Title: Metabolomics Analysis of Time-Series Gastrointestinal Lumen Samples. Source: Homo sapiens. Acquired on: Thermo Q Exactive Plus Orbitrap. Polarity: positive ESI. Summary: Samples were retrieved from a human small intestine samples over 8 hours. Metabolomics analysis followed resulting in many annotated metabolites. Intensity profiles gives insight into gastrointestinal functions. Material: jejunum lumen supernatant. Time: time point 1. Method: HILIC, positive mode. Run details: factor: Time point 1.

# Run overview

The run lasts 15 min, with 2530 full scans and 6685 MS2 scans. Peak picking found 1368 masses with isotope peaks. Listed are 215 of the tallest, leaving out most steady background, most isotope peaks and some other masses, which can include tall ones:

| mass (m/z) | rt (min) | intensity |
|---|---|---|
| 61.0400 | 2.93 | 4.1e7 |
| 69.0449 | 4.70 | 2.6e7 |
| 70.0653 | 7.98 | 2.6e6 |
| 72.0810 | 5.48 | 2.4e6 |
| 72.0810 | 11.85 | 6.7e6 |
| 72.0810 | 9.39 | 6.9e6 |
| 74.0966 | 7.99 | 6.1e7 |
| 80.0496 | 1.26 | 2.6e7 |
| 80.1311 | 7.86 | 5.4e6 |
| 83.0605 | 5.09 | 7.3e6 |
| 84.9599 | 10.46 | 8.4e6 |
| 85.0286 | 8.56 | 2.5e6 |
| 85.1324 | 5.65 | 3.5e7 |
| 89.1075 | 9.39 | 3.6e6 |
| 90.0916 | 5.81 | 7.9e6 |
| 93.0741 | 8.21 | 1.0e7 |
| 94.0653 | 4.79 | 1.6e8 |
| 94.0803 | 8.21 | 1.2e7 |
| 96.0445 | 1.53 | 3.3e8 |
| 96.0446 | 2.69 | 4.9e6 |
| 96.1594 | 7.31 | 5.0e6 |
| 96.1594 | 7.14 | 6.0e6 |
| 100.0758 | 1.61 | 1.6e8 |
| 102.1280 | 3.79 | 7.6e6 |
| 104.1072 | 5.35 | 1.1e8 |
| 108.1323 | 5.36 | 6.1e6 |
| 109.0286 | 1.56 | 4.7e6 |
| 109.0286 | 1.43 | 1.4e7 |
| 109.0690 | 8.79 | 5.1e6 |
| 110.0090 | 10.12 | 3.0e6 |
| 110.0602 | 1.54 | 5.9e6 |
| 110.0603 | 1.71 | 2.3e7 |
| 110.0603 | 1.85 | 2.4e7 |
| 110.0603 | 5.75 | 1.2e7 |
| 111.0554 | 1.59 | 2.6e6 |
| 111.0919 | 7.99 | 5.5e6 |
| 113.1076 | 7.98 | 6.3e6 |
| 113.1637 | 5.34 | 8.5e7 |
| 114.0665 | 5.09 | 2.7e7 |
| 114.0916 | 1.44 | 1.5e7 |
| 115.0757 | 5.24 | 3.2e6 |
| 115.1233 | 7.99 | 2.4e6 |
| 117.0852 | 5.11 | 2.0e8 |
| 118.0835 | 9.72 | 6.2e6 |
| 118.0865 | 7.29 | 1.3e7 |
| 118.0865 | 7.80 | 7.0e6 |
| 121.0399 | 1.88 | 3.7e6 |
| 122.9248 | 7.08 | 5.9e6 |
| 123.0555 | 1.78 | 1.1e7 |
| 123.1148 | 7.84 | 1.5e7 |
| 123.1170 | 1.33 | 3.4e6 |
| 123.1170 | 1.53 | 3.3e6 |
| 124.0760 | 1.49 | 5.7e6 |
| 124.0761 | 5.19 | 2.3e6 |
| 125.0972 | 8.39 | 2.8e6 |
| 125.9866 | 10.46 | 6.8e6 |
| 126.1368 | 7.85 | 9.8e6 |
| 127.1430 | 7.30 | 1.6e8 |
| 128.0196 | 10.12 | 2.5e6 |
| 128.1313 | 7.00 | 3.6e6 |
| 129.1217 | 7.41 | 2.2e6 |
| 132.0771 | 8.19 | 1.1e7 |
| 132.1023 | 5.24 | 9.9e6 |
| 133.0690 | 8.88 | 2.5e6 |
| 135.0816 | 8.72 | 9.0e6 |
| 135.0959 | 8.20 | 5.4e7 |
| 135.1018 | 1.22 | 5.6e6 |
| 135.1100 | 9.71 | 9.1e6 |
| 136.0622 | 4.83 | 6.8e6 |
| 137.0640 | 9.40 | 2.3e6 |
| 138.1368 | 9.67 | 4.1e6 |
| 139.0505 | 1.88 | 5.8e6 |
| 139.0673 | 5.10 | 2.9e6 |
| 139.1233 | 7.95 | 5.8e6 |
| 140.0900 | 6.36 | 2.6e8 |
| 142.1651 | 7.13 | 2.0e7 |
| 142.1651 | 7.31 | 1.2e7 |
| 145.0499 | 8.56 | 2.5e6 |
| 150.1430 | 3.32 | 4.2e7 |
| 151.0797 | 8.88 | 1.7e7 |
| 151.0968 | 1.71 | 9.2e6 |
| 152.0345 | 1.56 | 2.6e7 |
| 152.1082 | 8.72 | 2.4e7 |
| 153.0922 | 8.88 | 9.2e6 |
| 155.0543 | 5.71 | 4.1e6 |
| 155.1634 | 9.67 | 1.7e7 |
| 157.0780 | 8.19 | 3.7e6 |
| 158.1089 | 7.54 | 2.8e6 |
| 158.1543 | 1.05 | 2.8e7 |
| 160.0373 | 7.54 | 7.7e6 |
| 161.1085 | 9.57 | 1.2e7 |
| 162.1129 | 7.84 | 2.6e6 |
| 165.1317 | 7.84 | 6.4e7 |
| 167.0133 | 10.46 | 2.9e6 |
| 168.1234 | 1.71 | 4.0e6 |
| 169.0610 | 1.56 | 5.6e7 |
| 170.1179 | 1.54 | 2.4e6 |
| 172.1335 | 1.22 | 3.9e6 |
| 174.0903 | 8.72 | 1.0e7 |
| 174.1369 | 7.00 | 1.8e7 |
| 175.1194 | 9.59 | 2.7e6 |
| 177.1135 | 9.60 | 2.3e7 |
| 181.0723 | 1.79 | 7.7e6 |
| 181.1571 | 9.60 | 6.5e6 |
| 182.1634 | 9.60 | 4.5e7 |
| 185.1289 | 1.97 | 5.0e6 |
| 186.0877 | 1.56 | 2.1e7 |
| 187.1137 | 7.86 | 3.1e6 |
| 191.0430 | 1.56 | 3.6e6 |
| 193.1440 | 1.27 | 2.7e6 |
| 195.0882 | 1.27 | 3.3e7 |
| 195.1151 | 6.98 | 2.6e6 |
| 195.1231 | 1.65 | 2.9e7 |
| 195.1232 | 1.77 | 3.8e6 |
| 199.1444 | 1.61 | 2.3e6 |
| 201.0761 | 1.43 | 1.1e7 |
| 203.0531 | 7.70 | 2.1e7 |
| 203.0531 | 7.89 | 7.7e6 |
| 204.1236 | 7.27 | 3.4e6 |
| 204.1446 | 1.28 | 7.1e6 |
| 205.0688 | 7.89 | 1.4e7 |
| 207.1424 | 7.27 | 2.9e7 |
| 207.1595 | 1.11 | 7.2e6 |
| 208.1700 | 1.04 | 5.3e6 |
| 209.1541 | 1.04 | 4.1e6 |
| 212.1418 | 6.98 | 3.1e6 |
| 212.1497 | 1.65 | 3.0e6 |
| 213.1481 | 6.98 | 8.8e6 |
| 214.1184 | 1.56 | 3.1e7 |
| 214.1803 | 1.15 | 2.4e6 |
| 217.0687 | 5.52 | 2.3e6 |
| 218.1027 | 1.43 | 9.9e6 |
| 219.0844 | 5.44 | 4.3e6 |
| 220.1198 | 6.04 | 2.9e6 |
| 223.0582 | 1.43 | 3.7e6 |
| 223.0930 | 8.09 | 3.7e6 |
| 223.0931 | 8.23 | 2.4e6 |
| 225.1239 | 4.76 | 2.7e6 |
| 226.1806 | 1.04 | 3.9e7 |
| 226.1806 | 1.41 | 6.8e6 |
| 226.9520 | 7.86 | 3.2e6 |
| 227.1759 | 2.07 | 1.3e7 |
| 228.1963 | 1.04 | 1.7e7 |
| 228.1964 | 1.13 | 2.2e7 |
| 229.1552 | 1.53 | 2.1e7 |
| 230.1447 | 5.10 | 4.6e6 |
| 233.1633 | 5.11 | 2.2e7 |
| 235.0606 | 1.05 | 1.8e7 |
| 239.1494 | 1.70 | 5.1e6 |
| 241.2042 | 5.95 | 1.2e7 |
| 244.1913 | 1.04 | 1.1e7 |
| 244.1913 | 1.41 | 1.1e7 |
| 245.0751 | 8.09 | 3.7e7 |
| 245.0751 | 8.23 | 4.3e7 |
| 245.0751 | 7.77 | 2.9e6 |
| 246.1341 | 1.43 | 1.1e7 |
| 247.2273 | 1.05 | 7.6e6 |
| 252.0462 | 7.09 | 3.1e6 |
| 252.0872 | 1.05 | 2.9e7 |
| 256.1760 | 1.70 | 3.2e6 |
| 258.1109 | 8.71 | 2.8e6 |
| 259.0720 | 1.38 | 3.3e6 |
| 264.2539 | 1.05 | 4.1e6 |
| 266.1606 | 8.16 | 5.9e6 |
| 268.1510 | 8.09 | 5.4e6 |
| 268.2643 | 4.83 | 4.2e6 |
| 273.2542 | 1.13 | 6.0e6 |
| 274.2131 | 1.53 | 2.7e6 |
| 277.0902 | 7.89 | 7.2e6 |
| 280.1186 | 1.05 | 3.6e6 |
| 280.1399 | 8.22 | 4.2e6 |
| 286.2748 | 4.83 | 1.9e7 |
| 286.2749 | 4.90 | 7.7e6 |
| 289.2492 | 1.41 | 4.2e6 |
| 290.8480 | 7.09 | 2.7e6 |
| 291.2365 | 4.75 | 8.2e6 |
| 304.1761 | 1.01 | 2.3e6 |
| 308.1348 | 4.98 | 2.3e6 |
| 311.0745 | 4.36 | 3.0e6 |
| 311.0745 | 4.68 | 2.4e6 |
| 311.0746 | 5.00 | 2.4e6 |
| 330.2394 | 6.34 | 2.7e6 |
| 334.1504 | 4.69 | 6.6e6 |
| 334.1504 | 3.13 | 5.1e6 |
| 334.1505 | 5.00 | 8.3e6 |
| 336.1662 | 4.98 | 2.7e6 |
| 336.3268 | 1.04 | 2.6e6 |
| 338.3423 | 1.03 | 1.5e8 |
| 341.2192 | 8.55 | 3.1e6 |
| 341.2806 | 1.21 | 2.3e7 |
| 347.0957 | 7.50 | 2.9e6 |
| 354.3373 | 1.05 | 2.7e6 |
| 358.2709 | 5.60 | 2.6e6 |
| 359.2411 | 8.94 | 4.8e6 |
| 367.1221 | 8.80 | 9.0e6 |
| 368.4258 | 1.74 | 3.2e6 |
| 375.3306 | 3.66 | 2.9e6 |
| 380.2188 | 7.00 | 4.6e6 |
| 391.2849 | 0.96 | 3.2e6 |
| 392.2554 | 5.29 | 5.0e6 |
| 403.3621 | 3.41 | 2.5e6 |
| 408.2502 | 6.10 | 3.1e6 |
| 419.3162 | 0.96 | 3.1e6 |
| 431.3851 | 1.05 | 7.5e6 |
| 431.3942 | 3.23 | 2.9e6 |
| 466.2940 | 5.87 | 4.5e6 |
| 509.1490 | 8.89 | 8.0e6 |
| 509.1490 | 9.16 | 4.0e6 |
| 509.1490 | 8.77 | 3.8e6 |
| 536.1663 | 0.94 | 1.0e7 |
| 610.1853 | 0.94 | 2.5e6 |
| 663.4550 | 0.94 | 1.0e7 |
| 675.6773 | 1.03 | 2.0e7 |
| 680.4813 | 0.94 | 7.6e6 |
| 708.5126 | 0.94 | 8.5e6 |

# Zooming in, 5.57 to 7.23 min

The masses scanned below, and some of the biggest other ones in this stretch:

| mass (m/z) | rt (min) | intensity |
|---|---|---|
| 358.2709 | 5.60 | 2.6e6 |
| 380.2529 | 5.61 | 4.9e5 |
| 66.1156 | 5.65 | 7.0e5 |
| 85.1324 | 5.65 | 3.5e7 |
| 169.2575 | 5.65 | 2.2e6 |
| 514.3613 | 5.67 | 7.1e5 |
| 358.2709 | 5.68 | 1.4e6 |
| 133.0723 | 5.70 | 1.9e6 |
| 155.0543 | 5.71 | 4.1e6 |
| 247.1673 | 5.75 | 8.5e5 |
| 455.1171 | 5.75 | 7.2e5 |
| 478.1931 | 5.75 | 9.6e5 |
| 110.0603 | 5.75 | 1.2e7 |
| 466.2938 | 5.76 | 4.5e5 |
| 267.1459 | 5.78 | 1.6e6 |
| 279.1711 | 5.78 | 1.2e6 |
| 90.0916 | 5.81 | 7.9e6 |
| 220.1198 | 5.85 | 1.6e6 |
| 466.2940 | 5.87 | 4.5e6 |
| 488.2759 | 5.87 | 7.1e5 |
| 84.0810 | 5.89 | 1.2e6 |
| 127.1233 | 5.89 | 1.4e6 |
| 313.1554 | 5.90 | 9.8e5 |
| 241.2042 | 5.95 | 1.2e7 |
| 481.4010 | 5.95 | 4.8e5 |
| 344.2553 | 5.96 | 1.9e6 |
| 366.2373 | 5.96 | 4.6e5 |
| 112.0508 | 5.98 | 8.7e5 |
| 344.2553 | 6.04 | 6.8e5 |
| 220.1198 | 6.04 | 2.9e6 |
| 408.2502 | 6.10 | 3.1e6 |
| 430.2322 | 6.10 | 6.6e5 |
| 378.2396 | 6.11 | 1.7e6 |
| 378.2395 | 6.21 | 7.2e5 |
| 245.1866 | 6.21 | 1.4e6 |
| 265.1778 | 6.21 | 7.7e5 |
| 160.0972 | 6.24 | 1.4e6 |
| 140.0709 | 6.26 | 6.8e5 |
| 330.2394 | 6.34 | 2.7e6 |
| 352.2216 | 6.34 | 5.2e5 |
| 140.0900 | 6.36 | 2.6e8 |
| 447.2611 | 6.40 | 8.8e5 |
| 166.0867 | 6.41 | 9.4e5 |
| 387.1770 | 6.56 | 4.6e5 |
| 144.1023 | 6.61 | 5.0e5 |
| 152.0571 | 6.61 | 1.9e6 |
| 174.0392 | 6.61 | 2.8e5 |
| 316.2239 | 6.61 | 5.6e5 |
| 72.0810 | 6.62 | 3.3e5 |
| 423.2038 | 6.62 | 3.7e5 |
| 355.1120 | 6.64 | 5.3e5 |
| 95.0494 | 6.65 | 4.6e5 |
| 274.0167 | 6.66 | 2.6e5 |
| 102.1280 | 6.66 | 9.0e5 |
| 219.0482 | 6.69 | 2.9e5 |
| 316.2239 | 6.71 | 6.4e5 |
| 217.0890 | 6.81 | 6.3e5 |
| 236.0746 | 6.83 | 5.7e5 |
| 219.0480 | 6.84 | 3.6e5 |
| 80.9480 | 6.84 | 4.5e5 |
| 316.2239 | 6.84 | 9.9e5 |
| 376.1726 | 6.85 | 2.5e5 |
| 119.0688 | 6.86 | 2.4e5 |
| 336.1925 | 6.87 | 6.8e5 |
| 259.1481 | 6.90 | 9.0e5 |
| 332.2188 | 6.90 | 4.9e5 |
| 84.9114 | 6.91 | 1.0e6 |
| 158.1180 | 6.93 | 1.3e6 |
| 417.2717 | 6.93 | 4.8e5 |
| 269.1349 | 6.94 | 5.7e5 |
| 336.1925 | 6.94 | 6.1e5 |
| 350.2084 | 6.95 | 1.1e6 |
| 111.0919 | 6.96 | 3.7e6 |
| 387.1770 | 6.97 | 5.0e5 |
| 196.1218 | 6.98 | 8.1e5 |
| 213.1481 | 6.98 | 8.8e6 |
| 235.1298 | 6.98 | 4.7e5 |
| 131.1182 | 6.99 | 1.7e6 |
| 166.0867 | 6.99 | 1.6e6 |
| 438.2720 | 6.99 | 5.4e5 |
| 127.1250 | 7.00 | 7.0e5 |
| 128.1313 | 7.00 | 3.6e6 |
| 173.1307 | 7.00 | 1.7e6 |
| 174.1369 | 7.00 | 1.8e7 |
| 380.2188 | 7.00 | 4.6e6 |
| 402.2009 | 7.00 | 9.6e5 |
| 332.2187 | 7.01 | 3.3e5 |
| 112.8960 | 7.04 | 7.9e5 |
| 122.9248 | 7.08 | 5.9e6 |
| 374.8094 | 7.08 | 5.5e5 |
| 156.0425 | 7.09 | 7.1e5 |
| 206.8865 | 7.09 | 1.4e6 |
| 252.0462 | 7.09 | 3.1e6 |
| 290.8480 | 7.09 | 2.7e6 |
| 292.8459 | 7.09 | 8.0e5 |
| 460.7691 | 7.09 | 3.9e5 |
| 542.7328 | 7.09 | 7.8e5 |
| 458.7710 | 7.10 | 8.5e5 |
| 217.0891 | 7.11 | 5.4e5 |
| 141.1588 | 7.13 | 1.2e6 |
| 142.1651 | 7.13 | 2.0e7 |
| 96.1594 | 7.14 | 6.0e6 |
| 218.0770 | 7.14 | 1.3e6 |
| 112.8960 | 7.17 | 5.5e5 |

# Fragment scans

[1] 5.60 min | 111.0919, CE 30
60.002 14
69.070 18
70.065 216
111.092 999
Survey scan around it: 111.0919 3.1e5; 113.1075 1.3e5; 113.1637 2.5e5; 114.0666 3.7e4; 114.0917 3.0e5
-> Composition C6H11N2+; not identified further. Estimated probability 0.99.
Annotated peaks: m/z 69.070 C5H9+ (loss of CH2N2); m/z 70.065 C4H8N+ (loss of C2H3N); m/z 111.092 C6H11N2+ precursor

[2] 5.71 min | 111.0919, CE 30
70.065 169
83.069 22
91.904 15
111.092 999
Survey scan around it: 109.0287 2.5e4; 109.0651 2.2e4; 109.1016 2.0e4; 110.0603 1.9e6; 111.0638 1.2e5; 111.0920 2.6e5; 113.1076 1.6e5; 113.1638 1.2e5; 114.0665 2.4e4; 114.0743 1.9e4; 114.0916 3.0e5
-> Composition C6H11N2+; not identified further. Estimated probability 0.99.
Annotated peaks: m/z 70.065 C4H8N+ (loss of C2H3N); m/z 111.092 C6H11N2+ precursor

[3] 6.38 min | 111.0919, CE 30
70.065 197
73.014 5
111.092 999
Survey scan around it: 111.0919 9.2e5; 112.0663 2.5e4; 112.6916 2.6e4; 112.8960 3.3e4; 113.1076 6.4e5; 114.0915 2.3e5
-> Composition C6H11N2+; not identified further. This scan alone may not settle the call. Estimated probability 0.97.
Annotated peaks: m/z 70.065 C4H8N+ (loss of C2H3N); m/z 111.092 C6H11N2+ precursor

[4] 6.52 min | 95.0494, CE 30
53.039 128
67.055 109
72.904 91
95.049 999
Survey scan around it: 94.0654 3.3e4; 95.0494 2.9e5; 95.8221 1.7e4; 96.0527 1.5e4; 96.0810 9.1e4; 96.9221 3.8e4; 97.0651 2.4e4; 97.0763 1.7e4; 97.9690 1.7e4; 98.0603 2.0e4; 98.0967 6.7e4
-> Composition C6H7O+; not identified further. Estimated probability 0.97.
Structure candidates, most likely first: 2-propa-1,2-dienylcyclopropan-1-one, C=C=CC1CC1=O as [M+H]+ (11%); 2-ethynylbut-3-enal, C#CC(C=C)C=O as [M+H]+ (6%); 5-Methylfurfuryl alcohol, Cc1ccc(CO)o1 as [M+H-H2O]+ (6%); something else (77%)
Annotated peaks: m/z 53.039 C4H5+ (loss of C2H2O); m/z 67.055 C5H7+ (loss of CO); m/z 95.049 C6H7O+ precursor

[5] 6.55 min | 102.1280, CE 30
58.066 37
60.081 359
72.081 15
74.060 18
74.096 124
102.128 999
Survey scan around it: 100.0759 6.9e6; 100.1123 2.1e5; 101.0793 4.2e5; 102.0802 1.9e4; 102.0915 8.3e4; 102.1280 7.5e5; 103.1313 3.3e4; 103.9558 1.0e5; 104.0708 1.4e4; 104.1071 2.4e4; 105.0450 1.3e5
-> Composition C6H16N+; not identified further. Estimated probability 1.00. Class: Organonitrogen compounds.
Annotated peaks: m/z 58.066 C3H8N+ (loss of C3H8); m/z 60.081 C3H10N+ (loss of C3H6); m/z 72.081 C4H10N+ (loss of C2H6); m/z 74.096 C4H12N+ (loss of C2H4); m/z 102.128 C6H16N+ precursor

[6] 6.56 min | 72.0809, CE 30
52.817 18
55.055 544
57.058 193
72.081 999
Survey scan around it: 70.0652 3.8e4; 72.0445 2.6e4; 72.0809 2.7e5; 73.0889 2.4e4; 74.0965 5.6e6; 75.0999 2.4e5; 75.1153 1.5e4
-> C4H10N+; most likely C4H9N as [M+H]+. No structure assigned. Estimated probability 0.92.
Structure candidates, most likely first: Pyrrolidine, C1CCNC1 as [M+H]+ (25%); 1-amino-2-methylpropan-2-ol, CC(C)(O)CN as [M+H-H2O]+ (5%); something else (70%)
Annotated peaks: m/z 55.055 C4H7+ (loss of NH3); m/z 72.081 C4H10N+ precursor

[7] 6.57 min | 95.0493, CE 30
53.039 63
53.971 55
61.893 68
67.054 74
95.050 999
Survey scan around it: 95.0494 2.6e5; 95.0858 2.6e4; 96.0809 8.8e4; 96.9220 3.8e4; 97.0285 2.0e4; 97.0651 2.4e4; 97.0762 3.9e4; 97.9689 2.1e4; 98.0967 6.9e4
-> Composition C6H7O+; not identified further. Estimated probability 0.97.
Structure candidates for C6H6O [M+H]+, most likely first: 2-ethynylbut-3-enal, C#CC(C=C)C=O (9%); 2-propa-1,2-dienylcyclopropan-1-one, C=C=CC1CC1=O (5%); 3-methylpenta-1,2,4-trien-1-one, C=CC(C)=C=C=O (5%); something else (81%)
Annotated peaks: m/z 53.039 C4H5+ (loss of C2H2O); m/z 67.054 C5H7+ (loss of CO); m/z 95.050 C6H7O+ precursor

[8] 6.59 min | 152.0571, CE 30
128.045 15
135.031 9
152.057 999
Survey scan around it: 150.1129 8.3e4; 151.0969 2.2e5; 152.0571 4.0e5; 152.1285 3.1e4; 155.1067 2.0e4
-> Composition C5H6N5O+; not identified further. This scan alone may not settle the call.

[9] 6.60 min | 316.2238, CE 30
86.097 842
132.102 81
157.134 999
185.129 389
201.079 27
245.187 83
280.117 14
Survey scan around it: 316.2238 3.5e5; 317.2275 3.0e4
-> C15H30N3O4+; most likely C15H29N3O4 as [M+H]+. No structure assigned. Estimated probability 0.99.
Structure candidates for C15H29N3O4 [M+H]+, most likely first: Ala-Ile-Ile, CCC(C)C(NC(=O)C(NC(=O)C(C)N)C(C)CC)C(=O)O (8%); Ala-Ile-Leu, CCC(C)C(NC(=O)C(C)N)C(=O)NC(CC(C)C)C(=O)O (6%); Ala-Leu-Ile, CCC(C)C(NC(=O)C(CC(C)C)NC(=O)C(C)N)C(=O)O (5%); Ala-Leu-Leu, CC(C)CC(NC(=O)C(CC(C)C)NC(=O)C(C)N)C(=O)O (3%); something else (78%)
Annotated peaks: m/z 86.097 C5H12N+; m/z 132.102 C6H14NO2+ (loss of C9H16N2O2); m/z 157.134 C8H17N2O+ (loss of C7H13NO3); m/z 185.129 C9H17N2O2+ (loss of C6H13NO2); m/z 245.187 C12H25N2O3+ (loss of C3H5NO)

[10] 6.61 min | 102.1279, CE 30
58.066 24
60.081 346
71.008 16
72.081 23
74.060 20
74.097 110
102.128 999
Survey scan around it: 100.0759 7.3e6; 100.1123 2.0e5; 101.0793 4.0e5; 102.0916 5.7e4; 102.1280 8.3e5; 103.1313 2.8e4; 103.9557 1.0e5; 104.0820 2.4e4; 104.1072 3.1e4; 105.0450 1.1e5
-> Composition C6H16N+; not identified further. Estimated probability 1.00. Class: Organonitrogen compounds.
Annotated peaks: m/z 58.066 C3H8N+ (loss of C3H8); m/z 60.081 C3H10N+ (loss of C3H6); m/z 72.081 C4H10N+ (loss of C2H6); m/z 74.097 C4H12N+ (loss of C2H4); m/z 102.128 C6H16N+ precursor

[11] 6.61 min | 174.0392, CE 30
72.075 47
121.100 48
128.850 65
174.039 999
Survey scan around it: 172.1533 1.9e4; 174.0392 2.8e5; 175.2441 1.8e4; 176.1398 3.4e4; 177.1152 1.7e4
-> Composition C5H5N5NaO+; not identified further. This ion alone may not settle the call.

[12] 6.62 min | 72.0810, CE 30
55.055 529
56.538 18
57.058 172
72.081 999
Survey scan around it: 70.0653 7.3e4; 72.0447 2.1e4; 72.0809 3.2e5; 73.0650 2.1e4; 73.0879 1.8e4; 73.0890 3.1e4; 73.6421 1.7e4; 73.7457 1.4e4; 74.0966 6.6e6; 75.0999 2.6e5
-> Composition C4H10N+; not identified further. Estimated probability 1.00.
Annotated peaks: m/z 55.055 C4H7+ (loss of NH3); m/z 72.081 C4H10N+ precursor

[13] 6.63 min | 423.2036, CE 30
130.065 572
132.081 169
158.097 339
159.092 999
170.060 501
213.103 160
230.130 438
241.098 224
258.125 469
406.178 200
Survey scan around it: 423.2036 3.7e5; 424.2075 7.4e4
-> Tentatively CC(NC(=O)C(N)Cc1c[nH]c2ccccc12)C(=O)NC(Cc1ccccc1)C(=O)O or a related isomer (C23H26N4O4, [M+H]+). Estimated probability 0.67. Class: Polypeptides.
Annotated peaks: m/z 130.065 C9H8N+; m/z 132.081 C9H10N+; m/z 158.097 C11H12N+; m/z 159.092 C10H11N2+; m/z 170.060 C11H8NO+; m/z 213.103 C13H13N2O+; m/z 230.130 C13H16N3O+ (loss of C10H11NO3); m/z 241.098 C14H13N2O2+ (loss of C9H14N2O2); m/z 258.125 C14H16N3O2+ (loss of C9H11NO2); m/z 406.178 C23H24N3O4+ (loss of NH3)

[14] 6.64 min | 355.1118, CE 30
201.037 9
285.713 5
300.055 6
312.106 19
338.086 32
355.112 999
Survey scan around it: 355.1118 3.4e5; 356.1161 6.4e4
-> Ion formula probably C19H19N2O3S+. Estimated probability 0.54.
Annotated peaks: m/z 201.037 C12H9OS+ (loss of C7H10N2O2); m/z 312.106 C18H18NO2S+ (loss of HNCO); m/z 338.086 C19H16NO3S+ (loss of NH3); m/z 355.112 C19H19N2O3S+ precursor

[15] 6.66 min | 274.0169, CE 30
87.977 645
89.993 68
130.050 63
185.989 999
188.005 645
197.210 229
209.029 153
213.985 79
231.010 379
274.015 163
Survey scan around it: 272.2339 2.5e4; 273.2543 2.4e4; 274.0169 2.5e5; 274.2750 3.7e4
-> Precursor loses HNCO to 231.010. No formula scored well. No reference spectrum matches.

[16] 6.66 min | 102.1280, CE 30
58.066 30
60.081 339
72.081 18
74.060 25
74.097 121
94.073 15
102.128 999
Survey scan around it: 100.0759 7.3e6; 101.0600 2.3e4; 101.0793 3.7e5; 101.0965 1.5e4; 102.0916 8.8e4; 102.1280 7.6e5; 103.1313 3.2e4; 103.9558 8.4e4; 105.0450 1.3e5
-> Composition C6H16N+; not identified further. Estimated probability 1.00. Class: Organonitrogen compounds.
Annotated peaks: m/z 58.066 C3H8N+ (loss of C3H8); m/z 60.081 C3H10N+ (loss of C3H6); m/z 72.081 C4H10N+ (loss of C2H6); m/z 74.097 C4H12N+ (loss of C2H4); m/z 102.128 C6H16N+ precursor

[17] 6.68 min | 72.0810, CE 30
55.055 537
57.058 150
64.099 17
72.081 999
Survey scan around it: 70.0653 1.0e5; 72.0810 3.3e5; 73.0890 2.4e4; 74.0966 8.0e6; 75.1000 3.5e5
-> Composition C4H10N+; not identified further. Estimated probability 1.00.
Annotated peaks: m/z 55.055 C4H7+ (loss of NH3); m/z 72.081 C4H10N+ precursor

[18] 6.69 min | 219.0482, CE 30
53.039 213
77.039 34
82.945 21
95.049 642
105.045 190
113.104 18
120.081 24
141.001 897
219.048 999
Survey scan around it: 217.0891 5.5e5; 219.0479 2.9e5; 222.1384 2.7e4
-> C12H11O2S+; most likely C12H10O2S as [M+H]+. No structure assigned. Estimated probability 1.00. Class: Benzene and substituted derivatives.
Structure candidates for C12H10O2S [M+H]+, most likely first: Diphenylsulfone, O=S(=O)(c1ccccc1)c1ccccc1 (45%); something else (55%)
Annotated peaks: m/z 53.039 C4H5+ (loss of C8H6O2S); m/z 95.049 C6H7O+ (loss of C6H4OS); m/z 141.001 C6H5O2S+ (loss of C6H6); m/z 219.048 C12H11O2S+ precursor

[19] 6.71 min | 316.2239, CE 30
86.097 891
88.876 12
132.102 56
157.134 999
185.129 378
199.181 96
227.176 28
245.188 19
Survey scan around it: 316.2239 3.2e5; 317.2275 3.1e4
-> C15H30N3O4+; most likely C15H29N3O4 as [M+H]+. No structure assigned. Estimated probability 0.99.
Structure candidates for C15H29N3O4 [M+H]+, most likely first: Ala-Ile-Ile, CCC(C)C(NC(=O)C(NC(=O)C(C)N)C(C)CC)C(=O)O (8%); Ala-Ile-Leu, CCC(C)C(NC(=O)C(C)N)C(=O)NC(CC(C)C)C(=O)O (6%); Ala-Leu-Ile, CCC(C)C(NC(=O)C(CC(C)C)NC(=O)C(C)N)C(=O)O (5%); Ala-Leu-Leu, CC(C)CC(NC(=O)C(CC(C)C)NC(=O)C(C)N)C(=O)O (3%); something else (78%)
Annotated peaks: m/z 86.097 C5H12N+; m/z 132.102 C6H14NO2+ (loss of C9H16N2O2); m/z 157.134 C8H17N2O+ (loss of C7H13NO3); m/z 185.129 C9H17N2O2+ (loss of C6H13NO2); m/z 199.181 C11H23N2O+ (loss of C4H7NO3)

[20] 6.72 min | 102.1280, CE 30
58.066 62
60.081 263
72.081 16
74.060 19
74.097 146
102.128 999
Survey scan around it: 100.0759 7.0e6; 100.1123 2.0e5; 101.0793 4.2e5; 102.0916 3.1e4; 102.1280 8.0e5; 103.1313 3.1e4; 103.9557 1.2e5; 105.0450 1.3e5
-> Composition C6H16N+; not identified further. Estimated probability 1.00. Class: Organonitrogen compounds.
Annotated peaks: m/z 58.066 C3H8N+ (loss of C3H8); m/z 60.081 C3H10N+ (loss of C3H6); m/z 72.081 C4H10N+ (loss of C2H6); m/z 74.097 C4H12N+ (loss of C2H4); m/z 102.128 C6H16N+ precursor

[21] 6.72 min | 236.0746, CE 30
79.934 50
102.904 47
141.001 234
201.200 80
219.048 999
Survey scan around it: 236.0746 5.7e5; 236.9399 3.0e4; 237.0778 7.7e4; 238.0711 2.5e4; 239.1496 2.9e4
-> Composition C12H14NO2S+; not identified further. Estimated probability 0.98.
Annotated peaks: m/z 141.001 C6H5O2S+ (loss of C6H9N); m/z 219.048 C12H11O2S+ (loss of NH3)

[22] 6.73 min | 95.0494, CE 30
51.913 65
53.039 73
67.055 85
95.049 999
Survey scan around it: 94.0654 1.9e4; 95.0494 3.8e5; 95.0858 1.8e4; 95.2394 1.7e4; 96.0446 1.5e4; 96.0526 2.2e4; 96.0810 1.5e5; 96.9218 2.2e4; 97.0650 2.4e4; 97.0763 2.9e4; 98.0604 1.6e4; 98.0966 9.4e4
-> Composition C6H7O+; not identified further. Estimated probability 0.95.
Structure candidates, most likely first: 2-ethynylbut-3-enal, C#CC(C=C)C=O as [M+H]+ (28%); 5-Methylfurfuryl alcohol, Cc1ccc(CO)o1 as [M+H-H2O]+ (5%); 3-methylpenta-1,2,4-trien-1-one, C=CC(C)=C=C=O as [M+H]+ (5%); 2-propa-1,2-dienylcyclopropan-1-one, C=C=CC1CC1=O as [M+H]+ (4%); something else (58%)
Annotated peaks: m/z 53.039 C4H5+ (loss of C2H2O); m/z 67.055 C5H7+ (loss of CO); m/z 95.049 C6H7O+ precursor

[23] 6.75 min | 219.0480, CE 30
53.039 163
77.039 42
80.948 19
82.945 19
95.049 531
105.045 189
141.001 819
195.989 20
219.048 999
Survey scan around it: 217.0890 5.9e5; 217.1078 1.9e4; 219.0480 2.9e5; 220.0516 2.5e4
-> C12H11O2S+; most likely C12H10O2S as [M+H]+. No structure assigned. Estimated probability 1.00. Class: Benzene and substituted derivatives.
Structure candidates for C12H10O2S [M+H]+, most likely first: Diphenylsulfone, O=S(=O)(c1ccccc1)c1ccccc1 (45%); something else (55%)
Annotated peaks: m/z 53.039 C4H5+ (loss of C8H6O2S); m/z 77.039 C6H5+ (loss of C6H6O2S); m/z 95.049 C6H7O+ (loss of C6H4OS); m/z 141.001 C6H5O2S+ (loss of C6H6); m/z 219.048 C12H11O2S+ precursor

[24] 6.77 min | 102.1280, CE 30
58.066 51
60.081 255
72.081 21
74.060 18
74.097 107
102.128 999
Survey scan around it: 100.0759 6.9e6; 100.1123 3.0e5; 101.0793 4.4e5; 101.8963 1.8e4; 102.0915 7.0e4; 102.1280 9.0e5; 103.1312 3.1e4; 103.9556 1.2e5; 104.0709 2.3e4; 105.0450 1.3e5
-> Composition C6H16N+; not identified further. Estimated probability 1.00. Class: Organonitrogen compounds.
Annotated peaks: m/z 58.066 C3H8N+ (loss of C3H8); m/z 60.081 C3H10N+ (loss of C3H6); m/z 72.081 C4H10N+ (loss of C2H6); m/z 74.097 C4H12N+ (loss of C2H4); m/z 102.128 C6H16N+ precursor

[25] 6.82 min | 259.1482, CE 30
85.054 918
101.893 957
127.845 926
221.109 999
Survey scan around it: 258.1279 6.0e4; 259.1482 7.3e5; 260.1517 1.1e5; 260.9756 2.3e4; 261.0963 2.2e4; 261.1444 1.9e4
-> Composition C12H23N2O2S+; not identified further. This scan alone may not settle the call. Some main peaks are unassigned, so the spectrum may be mixed.

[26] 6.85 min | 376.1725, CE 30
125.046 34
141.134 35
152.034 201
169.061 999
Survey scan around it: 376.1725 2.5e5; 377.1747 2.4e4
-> Ion formula probably C15H26N3O8+. This scan alone may not settle the call. Estimated probability 0.79.
Annotated peaks: m/z 152.034 C7H6NO3+; m/z 169.061 C7H9N2O3+

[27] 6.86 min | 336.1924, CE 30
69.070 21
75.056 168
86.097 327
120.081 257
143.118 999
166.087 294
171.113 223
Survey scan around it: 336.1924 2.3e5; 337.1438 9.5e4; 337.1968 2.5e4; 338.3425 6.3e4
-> C17H26N3O4+; most likely C17H25N3O4 as [M+H]+. No structure assigned. Estimated probability 0.99.
Structure candidates for C17H25N3O4 [M+H]+, most likely first: Gly-Ile-Phe, CCC(C)C(NC(=O)CN)C(=O)NC(Cc1ccccc1)C(=O)O (22%); Gly-Leu-Phe, CC(C)CC(NC(=O)CN)C(=O)NC(Cc1ccccc1)C(=O)O (19%); something else (59%)
Annotated peaks: m/z 75.056 C2H7N2O+; m/z 86.097 C5H12N+; m/z 120.081 C8H10N+; m/z 143.118 C7H15N2O+ (loss of C10H11NO3); m/z 166.087 C9H12NO2+ (loss of C8H14N2O2); m/z 171.113 C8H15N2O2+ (loss of C9H11NO2)

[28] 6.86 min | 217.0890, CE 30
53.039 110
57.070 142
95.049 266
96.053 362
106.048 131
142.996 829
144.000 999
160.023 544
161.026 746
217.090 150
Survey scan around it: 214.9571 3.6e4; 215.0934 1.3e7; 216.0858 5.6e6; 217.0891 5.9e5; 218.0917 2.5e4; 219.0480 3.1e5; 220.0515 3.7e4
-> Likely magnesium adduct ion: MgC4H16N3O4Na+. Estimated probability 0.55.

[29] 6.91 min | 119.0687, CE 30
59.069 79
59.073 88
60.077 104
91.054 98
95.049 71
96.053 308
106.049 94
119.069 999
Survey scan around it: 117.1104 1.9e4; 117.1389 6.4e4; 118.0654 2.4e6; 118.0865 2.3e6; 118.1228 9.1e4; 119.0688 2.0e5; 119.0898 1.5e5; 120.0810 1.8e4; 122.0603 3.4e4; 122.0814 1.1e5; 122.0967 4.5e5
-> No formula scored well. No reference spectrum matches.

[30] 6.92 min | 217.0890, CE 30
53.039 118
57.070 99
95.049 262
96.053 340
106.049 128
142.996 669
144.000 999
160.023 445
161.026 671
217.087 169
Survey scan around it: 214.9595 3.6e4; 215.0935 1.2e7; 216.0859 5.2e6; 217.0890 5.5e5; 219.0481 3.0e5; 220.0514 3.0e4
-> Likely magnesium adduct ion: MgC4H16N3O4Na+. Estimated probability 0.55.

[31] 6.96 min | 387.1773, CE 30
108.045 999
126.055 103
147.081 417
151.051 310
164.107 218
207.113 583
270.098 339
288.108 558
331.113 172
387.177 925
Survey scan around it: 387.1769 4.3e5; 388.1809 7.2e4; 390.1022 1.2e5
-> Ion formula probably C17H27N2O8+. Estimated probability 0.66.
Annotated peaks: m/z 108.045 C6H6NO+; m/z 126.055 C6H8NO2+; m/z 147.081 C10H11O+; m/z 151.051 C7H7N2O2+; m/z 164.107 C10H14NO+; m/z 207.113 C11H15N2O2+ (loss of C6H12O6); m/z 270.098 C12H16NO6+ (loss of C5H11NO2); m/z 288.108 C12H18NO7+ (loss of C5H9NO); m/z 331.113 C13H19N2O8+ (loss of C4H8); m/z 387.177 C17H27N2O8+ precursor

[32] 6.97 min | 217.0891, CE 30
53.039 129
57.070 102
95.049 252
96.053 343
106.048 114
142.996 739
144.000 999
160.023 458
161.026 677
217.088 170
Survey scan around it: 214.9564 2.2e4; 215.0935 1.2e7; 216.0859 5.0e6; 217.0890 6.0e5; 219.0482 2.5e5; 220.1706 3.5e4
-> Likely magnesium adduct ion: MgC4H16N3O4Na+. Estimated probability 0.55.

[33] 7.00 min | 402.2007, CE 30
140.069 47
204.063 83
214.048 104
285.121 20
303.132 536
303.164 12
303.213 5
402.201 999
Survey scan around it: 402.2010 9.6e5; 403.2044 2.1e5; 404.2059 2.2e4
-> Tentatively Val-tyr-val, CC(C)C(N)C(=O)NC(Cc1ccc(O)cc1)C(=O)NC(C(=O)O)C(C)C or a related isomer (C19H29N3O5, [M+Na]+). Estimated probability 0.60.
Annotated peaks: m/z 140.069 C5H11NNaO2+; m/z 204.063 C9H11NNaO3+ (loss of C10H18N2O2); m/z 214.048 C10H9NNaO3+ (loss of C9H20N2O2); m/z 303.132 C14H20N2NaO4+ (loss of C5H9NO); m/z 402.201 C19H29N3NaO5+ precursor

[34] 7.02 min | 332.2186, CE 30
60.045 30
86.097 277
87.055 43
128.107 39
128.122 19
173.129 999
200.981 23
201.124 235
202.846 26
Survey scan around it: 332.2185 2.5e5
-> C15H30N3O5+; most likely C15H29N3O5 as [M+H]+. No structure assigned. Estimated probability 1.00. Class: Carboxylic acids and derivatives.
Structure candidates for C15H29N3O5 [M+H]+, most likely first: Ser-Ile-Ile, CCC(C)C(NC(=O)C(NC(=O)C(N)CO)C(C)CC)C(=O)O (16%); Ser-Ile-Leu, CCC(C)C(NC(=O)C(N)CO)C(=O)NC(CC(C)C)C(=O)O (10%); Ser-Leu-Leu, CC(C)CC(NC(=O)C(CC(C)C)NC(=O)C(N)CO)C(=O)O (4%); Ser-Leu-Ile, CCC(C)C(NC(=O)C(CC(C)C)NC(=O)C(N)CO)C(=O)O (4%); something else (66%)
Annotated peaks: m/z 86.097 C5H12N+; m/z 87.055 C3H7N2O+; m/z 173.129 C8H17N2O2+ (loss of C7H13NO3); m/z 201.124 C9H17N2O3+ (loss of C6H13NO2)

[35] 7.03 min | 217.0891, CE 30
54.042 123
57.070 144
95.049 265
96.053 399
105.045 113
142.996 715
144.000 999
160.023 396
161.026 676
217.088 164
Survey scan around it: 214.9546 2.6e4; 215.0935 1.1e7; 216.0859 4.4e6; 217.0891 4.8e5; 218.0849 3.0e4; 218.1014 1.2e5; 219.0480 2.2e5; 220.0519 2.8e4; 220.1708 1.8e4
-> Likely magnesium adduct ion: MgC4H16N3O4Na+. Estimated probability 0.55.

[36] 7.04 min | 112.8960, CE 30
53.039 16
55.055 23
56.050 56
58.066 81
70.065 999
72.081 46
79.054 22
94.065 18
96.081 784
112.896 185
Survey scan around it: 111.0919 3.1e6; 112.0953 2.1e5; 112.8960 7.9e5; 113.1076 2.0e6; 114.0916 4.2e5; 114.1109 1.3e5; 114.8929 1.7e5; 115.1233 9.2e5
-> No formula scored well. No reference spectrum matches. The spectrum may be mixed.

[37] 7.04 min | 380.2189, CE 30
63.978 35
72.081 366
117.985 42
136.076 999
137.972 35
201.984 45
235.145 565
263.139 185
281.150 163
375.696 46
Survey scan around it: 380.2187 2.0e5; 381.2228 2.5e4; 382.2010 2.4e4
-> Appears at about the same time as scan 33, and the two masses fit one molecule, C19H29N3O5, as [M+Na]+ there and [M+H]+ here. Tentatively Val-tyr-val, CC(C)C(N)C(=O)NC(Cc1ccc(O)cc1)C(=O)NC(C(=O)O)C(C)C or a related isomer (C19H29N3O5, [M+H]+). Estimated probability 0.60.
Annotated peaks: m/z 72.081 C4H10N+; m/z 136.076 C8H10NO+; m/z 235.145 C13H19N2O2+ (loss of C6H11NO3); m/z 263.139 C14H19N2O3+ (loss of C5H11NO2); m/z 281.150 C14H21N2O4+ (loss of C5H9NO)

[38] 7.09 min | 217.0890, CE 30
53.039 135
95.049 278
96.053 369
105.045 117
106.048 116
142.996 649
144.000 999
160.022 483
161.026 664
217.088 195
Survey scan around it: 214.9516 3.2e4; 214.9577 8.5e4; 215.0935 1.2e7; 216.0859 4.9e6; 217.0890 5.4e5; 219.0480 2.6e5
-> Likely magnesium adduct ion: MgC4H16N3O4Na+. Estimated probability 0.55.

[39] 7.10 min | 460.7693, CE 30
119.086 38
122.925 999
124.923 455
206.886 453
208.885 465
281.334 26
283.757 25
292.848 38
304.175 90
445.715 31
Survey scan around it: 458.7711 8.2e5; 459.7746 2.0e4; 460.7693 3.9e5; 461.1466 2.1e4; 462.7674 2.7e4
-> Reads as inorganic or metal-containing ion. Estimated probability 0.80.

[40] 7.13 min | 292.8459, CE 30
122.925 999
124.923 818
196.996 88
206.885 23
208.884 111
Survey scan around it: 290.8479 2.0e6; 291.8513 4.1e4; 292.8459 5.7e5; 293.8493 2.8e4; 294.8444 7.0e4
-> Reads as inorganic or metal-containing ion. Estimated probability 0.80.

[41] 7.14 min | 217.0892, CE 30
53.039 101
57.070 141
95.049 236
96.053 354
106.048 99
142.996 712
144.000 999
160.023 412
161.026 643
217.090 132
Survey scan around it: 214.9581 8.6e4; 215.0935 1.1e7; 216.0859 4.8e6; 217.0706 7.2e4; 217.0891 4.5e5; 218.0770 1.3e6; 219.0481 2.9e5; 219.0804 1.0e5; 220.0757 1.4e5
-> Likely magnesium adduct ion: MgC4H16N3O4Na+. Estimated probability 0.55.

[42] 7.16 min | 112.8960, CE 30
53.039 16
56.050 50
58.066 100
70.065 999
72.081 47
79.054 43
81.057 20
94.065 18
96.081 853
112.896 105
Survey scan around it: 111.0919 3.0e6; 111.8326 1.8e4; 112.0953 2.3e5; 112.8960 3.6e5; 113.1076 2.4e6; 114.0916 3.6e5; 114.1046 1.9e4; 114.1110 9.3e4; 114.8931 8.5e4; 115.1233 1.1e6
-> No formula scored well. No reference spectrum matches. The spectrum may be mixed.

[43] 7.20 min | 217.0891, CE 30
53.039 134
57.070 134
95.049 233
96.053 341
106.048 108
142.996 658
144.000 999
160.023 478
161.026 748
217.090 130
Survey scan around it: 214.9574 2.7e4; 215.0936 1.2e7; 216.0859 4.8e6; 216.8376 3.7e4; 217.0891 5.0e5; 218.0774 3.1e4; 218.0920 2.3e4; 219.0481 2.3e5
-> Likely magnesium adduct ion: MgC4H16N3O4Na+. Estimated probability 0.55.

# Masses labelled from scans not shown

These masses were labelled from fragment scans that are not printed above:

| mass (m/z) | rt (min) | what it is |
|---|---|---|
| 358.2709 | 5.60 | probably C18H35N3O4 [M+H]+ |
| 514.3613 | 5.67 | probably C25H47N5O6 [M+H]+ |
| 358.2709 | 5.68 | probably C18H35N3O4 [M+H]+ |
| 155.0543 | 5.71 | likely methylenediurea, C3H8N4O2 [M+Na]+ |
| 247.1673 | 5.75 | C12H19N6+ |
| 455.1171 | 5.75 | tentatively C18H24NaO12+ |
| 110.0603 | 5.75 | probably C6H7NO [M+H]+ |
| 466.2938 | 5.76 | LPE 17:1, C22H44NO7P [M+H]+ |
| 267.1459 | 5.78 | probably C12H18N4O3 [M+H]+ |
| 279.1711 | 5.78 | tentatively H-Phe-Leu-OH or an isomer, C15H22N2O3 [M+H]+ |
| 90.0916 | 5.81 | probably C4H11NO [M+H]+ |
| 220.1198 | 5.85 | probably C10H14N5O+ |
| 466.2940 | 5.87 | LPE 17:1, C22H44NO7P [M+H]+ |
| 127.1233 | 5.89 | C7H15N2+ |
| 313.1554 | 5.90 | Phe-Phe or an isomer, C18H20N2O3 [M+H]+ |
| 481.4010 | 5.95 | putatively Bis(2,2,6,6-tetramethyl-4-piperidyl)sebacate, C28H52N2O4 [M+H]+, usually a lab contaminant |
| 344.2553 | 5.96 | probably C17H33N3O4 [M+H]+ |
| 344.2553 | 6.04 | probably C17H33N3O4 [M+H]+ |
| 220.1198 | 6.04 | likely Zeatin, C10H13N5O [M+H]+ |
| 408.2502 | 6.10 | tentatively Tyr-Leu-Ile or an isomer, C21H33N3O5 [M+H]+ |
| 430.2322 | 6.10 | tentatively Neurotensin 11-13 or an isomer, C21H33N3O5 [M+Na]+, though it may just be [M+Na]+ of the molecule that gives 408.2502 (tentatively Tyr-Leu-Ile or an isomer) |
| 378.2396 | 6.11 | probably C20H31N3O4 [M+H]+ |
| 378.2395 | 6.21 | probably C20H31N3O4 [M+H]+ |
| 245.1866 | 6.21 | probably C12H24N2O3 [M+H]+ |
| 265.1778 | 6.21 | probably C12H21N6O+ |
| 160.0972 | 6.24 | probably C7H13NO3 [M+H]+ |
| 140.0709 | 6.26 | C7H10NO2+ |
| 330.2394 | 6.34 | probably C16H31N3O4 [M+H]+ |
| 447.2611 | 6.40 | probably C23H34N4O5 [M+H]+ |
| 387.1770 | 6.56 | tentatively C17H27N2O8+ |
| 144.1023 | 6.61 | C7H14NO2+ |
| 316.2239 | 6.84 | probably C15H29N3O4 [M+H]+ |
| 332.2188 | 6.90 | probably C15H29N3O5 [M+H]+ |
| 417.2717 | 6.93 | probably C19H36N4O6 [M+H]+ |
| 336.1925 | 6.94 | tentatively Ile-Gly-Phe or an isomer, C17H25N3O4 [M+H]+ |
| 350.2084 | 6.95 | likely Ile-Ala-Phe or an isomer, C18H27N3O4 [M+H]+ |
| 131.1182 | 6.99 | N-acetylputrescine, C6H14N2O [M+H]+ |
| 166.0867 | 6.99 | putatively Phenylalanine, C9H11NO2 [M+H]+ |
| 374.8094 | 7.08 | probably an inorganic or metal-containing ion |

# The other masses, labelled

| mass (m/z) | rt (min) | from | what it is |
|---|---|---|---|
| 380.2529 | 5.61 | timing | probably [M+Na]+ of the molecule that gives 358.2709 (C18H35N3O4) |
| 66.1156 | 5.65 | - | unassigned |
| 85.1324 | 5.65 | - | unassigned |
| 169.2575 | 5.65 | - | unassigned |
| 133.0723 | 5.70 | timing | probably [M+H]+ of the molecule that gives 155.0543 (likely methylenediurea) |
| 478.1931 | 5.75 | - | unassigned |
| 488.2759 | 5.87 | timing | probably [M+Na]+ of the molecule that gives 466.2940 (LPE 17:1) |
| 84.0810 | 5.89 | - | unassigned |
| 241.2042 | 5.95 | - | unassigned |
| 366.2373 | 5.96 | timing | probably [M+Na]+ of the molecule that gives 344.2553 (C17H33N3O4) |
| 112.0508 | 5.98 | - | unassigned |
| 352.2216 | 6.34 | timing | probably [M+Na]+ of the molecule that gives 330.2394 (C16H31N3O4) |
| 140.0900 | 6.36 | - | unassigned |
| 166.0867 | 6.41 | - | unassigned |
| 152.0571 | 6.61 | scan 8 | probably C5H6N5O+ |
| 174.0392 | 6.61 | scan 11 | probably C5H5N5NaO+ |
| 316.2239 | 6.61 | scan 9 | probably C15H29N3O4 [M+H]+ |
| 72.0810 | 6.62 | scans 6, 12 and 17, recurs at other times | probably C4H9N [M+H]+ (perhaps background, or a peak's tail) |
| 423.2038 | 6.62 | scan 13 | tentatively CC(NC(=O)C(N)Cc1c[nH]c2ccccc12)C(=O)NC(Cc1ccccc1)C(=O)O or an isomer, C23H26N4O4 [M+H]+ |
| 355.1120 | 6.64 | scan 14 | tentatively C19H19N2O3S+ |
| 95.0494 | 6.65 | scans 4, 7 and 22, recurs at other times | C6H7O+ (perhaps background, or a peak's tail) |
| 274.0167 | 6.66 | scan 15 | unassigned |
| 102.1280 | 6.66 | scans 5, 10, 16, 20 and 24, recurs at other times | C6H16N+ (perhaps background, or a peak's tail) |
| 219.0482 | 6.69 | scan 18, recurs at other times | probably C12H10O2S [M+H]+ (perhaps background, or a peak's tail) |
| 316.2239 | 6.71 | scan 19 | probably C15H29N3O4 [M+H]+ |
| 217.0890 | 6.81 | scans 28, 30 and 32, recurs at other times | probably a magnesium adduct ion (perhaps background, or a peak's tail) |
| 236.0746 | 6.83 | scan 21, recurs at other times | C12H14NO2S+ (perhaps background, or a peak's tail) |
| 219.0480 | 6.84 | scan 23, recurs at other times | probably C12H10O2S [M+H]+ (perhaps background, or a peak's tail) |
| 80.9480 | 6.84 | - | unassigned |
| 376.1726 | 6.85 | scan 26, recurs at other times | tentatively C15H26N3O8+ (perhaps background, or a peak's tail) |
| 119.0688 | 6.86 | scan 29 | unassigned |
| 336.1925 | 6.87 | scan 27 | probably C17H25N3O4 [M+H]+ |
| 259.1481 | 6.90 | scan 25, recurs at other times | probably C12H23N2O2S+ (the spectrum may be mixed) (perhaps background, or a peak's tail) |
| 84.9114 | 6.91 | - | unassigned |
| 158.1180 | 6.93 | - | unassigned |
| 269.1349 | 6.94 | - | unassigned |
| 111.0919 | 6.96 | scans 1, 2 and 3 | C6H11N2+ |
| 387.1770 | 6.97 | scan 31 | tentatively C17H27N2O8+ |
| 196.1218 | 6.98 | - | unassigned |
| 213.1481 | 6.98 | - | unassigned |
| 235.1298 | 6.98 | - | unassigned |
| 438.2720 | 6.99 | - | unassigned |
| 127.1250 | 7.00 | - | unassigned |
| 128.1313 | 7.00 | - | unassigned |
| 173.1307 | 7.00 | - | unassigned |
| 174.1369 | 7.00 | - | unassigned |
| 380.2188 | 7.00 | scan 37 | tentatively Val-tyr-val or an isomer, C19H29N3O5 [M+H]+ |
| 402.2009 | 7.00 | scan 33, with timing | probably [M+Na]+ of the molecule that gives 380.2188 (tentatively Val-tyr-val or an isomer) |
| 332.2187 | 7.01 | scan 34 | probably C15H29N3O5 [M+H]+ |
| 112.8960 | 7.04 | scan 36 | unassigned |
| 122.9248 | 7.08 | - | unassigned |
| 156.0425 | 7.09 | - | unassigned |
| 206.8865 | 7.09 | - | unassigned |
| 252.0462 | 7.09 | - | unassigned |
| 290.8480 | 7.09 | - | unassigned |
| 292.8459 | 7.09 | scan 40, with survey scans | probably an isotope peak of 290.8480 |
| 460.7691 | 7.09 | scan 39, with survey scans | probably an isotope peak of 458.7710 |
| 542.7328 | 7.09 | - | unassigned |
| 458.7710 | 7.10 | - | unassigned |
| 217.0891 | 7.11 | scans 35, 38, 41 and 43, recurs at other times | probably a magnesium adduct ion (perhaps background, or a peak's tail) |
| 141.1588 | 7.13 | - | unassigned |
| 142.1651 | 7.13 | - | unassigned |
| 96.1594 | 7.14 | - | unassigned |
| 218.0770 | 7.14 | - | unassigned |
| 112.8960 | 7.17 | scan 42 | unassigned |

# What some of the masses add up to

- At 5.60 min, 2 masses probably come from one molecule, C18H35N3O4: 358.2709 [M+H]+ and 380.2529 [M+Na]+.
- At 5.71 min, 2 masses probably come from one molecule, likely methylenediurea (C3H8N4O2): 155.0543 [M+Na]+ and 133.0723 [M+H]+.
- At 5.87 min, 2 masses probably come from one molecule, LPE 17:1 (C22H44NO7P): 466.2940 [M+H]+ and 488.2759 [M+Na]+.
- At 5.96 min, 2 masses probably come from one molecule, C17H33N3O4: 344.2553 [M+H]+ and 366.2373 [M+Na]+.
- At 6.34 min, 2 masses probably come from one molecule, C16H31N3O4: 330.2394 [M+H]+ and 352.2216 [M+Na]+.
- At 7.00 min, 2 masses probably come from one molecule, tentatively Val-tyr-val or an isomer (C19H29N3O5): 380.2188 [M+H]+ and 402.2009 [M+Na]+.